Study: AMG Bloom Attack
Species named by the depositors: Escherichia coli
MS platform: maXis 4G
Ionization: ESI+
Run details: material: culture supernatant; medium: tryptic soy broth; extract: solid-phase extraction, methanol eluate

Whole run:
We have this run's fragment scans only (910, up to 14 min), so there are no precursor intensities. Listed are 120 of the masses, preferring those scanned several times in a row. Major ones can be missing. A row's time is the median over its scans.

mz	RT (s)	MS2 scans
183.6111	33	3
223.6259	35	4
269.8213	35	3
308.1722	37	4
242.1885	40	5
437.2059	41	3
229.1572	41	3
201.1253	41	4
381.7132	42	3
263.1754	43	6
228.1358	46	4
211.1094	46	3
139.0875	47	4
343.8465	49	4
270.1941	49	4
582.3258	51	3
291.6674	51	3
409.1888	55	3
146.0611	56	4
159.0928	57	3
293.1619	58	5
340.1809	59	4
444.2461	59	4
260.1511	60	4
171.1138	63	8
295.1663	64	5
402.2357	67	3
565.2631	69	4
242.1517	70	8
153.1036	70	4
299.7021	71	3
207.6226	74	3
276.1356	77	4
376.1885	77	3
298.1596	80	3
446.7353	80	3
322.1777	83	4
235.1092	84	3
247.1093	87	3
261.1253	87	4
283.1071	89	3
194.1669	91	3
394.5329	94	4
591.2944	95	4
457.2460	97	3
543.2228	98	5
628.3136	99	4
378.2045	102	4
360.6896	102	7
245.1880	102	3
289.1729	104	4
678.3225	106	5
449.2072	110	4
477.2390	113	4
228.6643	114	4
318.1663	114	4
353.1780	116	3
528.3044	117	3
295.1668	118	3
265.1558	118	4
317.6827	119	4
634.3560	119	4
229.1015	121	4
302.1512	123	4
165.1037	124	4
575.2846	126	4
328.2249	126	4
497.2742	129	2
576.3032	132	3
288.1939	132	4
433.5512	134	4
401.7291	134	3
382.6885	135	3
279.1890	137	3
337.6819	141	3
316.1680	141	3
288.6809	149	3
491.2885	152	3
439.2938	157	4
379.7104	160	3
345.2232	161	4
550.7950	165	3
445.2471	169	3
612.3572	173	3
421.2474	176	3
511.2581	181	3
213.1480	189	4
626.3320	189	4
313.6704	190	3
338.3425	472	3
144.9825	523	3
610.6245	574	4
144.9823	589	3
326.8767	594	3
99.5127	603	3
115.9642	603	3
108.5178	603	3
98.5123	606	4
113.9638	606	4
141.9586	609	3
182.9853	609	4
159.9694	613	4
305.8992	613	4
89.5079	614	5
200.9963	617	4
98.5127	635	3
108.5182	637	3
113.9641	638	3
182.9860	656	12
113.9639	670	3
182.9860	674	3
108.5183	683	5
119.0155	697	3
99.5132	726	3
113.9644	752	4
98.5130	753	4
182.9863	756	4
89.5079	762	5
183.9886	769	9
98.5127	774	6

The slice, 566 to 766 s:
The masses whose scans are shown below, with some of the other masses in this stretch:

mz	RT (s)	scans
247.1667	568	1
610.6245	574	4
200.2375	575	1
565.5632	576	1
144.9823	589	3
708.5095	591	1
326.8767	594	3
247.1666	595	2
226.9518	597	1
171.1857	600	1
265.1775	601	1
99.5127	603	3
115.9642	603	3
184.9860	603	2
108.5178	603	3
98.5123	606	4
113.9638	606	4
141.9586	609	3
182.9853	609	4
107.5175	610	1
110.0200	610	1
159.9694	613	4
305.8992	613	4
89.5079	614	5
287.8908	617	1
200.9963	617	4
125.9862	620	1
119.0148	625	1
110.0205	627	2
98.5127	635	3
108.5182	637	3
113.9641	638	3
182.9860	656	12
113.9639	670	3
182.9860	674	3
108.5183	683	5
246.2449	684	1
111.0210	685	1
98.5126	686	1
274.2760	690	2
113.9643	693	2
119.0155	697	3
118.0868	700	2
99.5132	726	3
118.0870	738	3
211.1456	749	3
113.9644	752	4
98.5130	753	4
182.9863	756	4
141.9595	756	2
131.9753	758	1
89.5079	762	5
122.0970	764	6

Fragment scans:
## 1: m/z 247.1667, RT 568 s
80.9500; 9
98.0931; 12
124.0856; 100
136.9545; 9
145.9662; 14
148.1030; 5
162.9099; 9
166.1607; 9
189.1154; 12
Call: Ion formula probably C12H19N6+. This scan alone may not settle the call. Confidence 0.90.
Annotated peaks:
124.0856 = C6H10N3+

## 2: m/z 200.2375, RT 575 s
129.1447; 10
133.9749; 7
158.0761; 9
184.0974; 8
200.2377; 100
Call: Ion formula probably C13H30N+.

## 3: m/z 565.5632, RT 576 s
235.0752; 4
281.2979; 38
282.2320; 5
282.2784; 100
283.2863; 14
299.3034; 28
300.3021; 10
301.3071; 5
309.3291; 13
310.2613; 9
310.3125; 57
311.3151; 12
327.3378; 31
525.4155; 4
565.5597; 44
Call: [M+H]+ of C36H72N2O2; probably N-[2-(hexadecanoylamino)ethyl]octadecanamide, CCCCCCCCCCCCCCCCCC(=O)NCCNC(=O)CCCCCCCCCCCCCCC or a near isomer. Confidence 0.71.
Annotated peaks:
565.5597 = C36H73N2O2+ precursor
327.3378 = C20H43N2O+
310.3125 = C20H40NO+
299.3034 = C18H39N2O+
282.2784 = C18H36NO+

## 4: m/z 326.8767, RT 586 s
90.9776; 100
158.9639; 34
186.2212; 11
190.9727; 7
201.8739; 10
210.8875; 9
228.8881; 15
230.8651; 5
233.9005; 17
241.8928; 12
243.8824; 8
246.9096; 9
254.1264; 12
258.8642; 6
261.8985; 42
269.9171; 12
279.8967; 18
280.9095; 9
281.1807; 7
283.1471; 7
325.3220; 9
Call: Reads as inorganic or metal-containing ion. This scan alone may not settle the call. Confidence 0.71.

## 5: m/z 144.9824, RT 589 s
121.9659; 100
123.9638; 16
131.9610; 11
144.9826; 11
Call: Reads as inorganic or metal-containing ion. Confidence 0.80.

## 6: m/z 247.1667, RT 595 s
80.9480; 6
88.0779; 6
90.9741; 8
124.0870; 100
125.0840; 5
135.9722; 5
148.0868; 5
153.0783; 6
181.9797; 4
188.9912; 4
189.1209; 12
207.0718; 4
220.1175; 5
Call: Ion formula probably C12H19N6+. This scan alone may not settle the call. Confidence 0.90.
Annotated peaks:
148.0868 = C8H10N3+ loss of C4H9N3
124.0870 = C6H10N3+

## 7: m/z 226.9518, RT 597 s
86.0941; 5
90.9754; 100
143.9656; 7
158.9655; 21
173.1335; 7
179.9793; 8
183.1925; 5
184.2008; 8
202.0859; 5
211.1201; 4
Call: Reads as salt cluster ion. Confidence 0.97.

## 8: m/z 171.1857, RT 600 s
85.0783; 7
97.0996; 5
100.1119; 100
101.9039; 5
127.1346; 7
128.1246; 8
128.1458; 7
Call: Likely formula C10H22N2 ([M+H]+, ion C10H23N2+). Confidence 0.73.
Annotated peaks:
100.1119 = C6H14N+ loss of C4H9N
97.0996 = C7H13+ loss of C3H10N2
Ranked candidates for C10H22N2 [M+H]+:
11% 1-ethyl-2,3,5,6-tetramethylpiperazine, CCN1C(C)C(C)NC(C)C1C
89% not listed

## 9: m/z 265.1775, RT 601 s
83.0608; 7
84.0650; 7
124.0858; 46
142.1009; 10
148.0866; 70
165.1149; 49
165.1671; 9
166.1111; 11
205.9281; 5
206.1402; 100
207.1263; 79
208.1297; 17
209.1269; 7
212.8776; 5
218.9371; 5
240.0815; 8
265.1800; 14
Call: Ion formula probably C12H21N6O+. Another ion of the same compound would help confirm this. Confidence 0.68.
Annotated peaks:
206.1402 = C10H16N5+ loss of C2H5NO
148.0866 = C8H10N3+
124.0858 = C6H10N3+
83.0608 = C4H7N2+

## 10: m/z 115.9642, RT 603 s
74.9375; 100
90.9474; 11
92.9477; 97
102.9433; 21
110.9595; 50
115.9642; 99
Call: Reads as inorganic or metal-containing ion. Confidence 0.80.

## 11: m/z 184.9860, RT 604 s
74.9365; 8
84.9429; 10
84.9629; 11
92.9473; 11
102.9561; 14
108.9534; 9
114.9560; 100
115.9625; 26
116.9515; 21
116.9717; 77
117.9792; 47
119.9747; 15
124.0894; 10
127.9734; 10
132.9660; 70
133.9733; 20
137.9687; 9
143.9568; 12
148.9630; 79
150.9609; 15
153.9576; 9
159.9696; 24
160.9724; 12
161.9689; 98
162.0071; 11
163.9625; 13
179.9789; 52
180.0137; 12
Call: Reads as inorganic or metal-containing ion. Confidence 0.80.

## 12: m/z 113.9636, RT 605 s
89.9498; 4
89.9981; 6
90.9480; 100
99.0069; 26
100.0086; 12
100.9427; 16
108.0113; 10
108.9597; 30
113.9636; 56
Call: Reads as inorganic or metal-containing ion. Confidence 0.80.

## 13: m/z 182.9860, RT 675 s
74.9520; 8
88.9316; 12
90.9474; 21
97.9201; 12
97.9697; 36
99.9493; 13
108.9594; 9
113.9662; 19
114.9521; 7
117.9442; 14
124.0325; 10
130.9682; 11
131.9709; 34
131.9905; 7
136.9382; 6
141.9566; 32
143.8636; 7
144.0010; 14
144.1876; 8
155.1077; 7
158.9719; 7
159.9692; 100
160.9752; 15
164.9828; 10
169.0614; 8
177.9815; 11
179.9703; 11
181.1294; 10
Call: Ion formula probably C9H4NaOS+. This scan alone may not settle the call. Much of the strong signal is not assigned to this ion.

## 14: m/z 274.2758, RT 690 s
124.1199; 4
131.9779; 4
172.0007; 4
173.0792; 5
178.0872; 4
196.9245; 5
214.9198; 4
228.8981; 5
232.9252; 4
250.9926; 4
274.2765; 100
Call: Ion formula probably C16H36NO2+. This scan alone may not settle the call.

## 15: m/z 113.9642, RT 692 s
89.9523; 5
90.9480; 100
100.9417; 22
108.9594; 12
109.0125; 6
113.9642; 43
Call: Likely iron adduct ion: FeC2H4NO+. Confidence 0.96.

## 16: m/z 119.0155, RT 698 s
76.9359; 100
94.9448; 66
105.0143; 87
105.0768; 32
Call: Reads as inorganic or metal-containing ion. This scan alone may not settle the call. Confidence 0.66.

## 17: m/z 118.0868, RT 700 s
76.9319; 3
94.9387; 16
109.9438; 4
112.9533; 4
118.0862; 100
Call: Ion formula probably C5H12NO2+.

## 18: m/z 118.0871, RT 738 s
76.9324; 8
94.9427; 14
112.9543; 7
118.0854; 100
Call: Ion formula C5H12NO2+; adduct and structure open. This scan alone may not settle the call.

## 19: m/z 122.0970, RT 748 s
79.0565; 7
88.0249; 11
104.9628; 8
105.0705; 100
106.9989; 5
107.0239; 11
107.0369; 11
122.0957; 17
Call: Ion formula C8H12N+; adduct and structure open. Confidence 0.97. Likely class: Benzene and substituted derivatives. This scan alone may not settle the call.
Annotated peaks:
122.0957 = C8H12N+ precursor
105.0705 = C8H9+ loss of NH3

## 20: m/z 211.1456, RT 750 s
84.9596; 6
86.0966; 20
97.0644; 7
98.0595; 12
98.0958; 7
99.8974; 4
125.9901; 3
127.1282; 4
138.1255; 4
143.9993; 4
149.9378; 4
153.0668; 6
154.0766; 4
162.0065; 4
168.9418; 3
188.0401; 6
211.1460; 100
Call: [M+H]+ of C11H18N2O2; a weak lead is Cyclo(proline-leucine), CC(C)CC1NC(=O)C2CCCN2C1=O or something close to it. This scan alone may not settle the call. Confidence 0.54.
Annotated peaks:
211.1460 = C11H19N2O2+ precursor
153.0668 = C7H9N2O2+ loss of C4H10
98.0958 = C6H12N+
98.0595 = C5H8NO+
97.0644 = C6H9O+
86.0966 = C5H12N+

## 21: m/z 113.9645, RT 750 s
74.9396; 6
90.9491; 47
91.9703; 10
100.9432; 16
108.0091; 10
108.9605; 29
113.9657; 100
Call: Likely iron adduct ion: FeC2H4NO+. This scan alone may not settle the call. Confidence 0.94.

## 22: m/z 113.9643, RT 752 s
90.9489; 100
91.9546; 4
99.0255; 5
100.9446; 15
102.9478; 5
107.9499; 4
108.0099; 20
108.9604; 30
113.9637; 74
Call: Reads as inorganic or metal-containing ion. Confidence 0.80.

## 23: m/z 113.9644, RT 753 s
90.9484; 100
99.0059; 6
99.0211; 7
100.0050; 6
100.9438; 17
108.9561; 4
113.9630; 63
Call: Likely iron adduct ion: FeC2H4NO+. Confidence 0.96.

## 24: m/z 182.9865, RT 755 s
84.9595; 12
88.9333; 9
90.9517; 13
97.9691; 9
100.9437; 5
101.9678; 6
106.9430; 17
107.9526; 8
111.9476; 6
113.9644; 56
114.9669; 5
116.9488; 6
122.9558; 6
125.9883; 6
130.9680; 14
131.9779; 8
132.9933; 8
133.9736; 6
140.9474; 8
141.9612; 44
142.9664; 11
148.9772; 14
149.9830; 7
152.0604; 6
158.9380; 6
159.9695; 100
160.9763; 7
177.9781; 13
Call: Reads as inorganic or metal-containing ion. This scan alone may not settle the call. Confidence 0.78.

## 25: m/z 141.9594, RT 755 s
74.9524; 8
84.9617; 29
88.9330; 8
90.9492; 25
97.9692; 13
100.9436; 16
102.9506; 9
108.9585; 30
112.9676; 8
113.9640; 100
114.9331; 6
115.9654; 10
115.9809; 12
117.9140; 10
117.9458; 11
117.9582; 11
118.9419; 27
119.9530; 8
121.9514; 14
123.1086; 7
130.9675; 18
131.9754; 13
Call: Reads as inorganic or metal-containing ion. This scan alone may not settle the call. Confidence 0.78.

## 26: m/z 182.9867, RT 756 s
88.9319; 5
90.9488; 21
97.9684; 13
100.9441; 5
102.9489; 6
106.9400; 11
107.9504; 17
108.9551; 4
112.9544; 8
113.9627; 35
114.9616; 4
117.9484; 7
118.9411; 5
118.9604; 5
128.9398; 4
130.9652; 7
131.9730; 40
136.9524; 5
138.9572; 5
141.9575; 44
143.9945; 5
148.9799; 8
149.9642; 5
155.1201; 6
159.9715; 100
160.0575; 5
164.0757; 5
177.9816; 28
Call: Reads as inorganic or metal-containing ion. Confidence 0.80.

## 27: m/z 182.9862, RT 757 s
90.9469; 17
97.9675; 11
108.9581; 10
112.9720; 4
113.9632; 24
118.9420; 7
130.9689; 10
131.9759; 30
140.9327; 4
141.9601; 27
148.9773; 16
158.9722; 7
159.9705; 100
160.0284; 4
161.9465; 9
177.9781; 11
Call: Reads as inorganic or metal-containing ion. Confidence 0.80.

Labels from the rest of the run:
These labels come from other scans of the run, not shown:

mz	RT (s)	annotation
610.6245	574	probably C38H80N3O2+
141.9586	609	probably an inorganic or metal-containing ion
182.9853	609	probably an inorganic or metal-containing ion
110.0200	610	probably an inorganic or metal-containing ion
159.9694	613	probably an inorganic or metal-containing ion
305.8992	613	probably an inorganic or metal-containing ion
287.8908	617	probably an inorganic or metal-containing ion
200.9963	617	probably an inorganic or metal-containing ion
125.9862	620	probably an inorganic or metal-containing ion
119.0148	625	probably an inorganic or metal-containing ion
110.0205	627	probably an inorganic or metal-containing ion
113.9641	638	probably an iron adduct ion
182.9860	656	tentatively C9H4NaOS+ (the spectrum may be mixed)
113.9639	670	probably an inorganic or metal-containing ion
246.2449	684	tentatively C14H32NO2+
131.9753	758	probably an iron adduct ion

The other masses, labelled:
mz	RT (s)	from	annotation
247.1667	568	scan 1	tentatively C12H19N6+
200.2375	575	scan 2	tentatively C13H30N+
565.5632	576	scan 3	likely N-[2-(hexadecanoylamino)ethyl]octadecanamide or an isomer, C36H72N2O2 [M+H]+, usually a lab contaminant
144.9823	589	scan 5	probably an inorganic or metal-containing ion
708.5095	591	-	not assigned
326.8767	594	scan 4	probably an inorganic or metal-containing ion
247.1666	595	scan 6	tentatively C12H19N6+
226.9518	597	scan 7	probably a salt cluster ion
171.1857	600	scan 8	probably C10H22N2 [M+H]+
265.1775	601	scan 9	tentatively C12H21N6O+
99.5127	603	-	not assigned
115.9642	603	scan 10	probably an inorganic or metal-containing ion
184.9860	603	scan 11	probably an inorganic or metal-containing ion
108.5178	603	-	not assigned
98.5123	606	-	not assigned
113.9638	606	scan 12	probably an inorganic or metal-containing ion
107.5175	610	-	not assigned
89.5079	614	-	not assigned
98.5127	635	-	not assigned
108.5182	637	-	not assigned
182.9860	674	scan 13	tentatively C9H4NaOS+ (the spectrum may be mixed)
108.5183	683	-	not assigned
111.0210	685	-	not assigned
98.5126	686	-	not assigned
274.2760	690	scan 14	tentatively C16H36NO2+
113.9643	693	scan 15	probably an iron adduct ion
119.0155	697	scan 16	probably an inorganic or metal-containing ion
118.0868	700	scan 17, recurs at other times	tentatively C5H12NO2+ (perhaps background, or a peak's tail)
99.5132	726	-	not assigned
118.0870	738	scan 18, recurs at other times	probably C5H12NO2+ (perhaps background, or a peak's tail)
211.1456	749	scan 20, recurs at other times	tentatively Cyclo(proline-leucine) or an isomer, C11H18N2O2 [M+H]+ (perhaps background, or a peak's tail)
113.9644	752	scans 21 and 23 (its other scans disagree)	probably an iron adduct ion
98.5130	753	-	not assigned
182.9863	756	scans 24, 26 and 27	probably an inorganic or metal-containing ion
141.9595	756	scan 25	probably an inorganic or metal-containing ion
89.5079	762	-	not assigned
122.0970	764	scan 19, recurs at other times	probably C8H12N+ (perhaps background, or a peak's tail)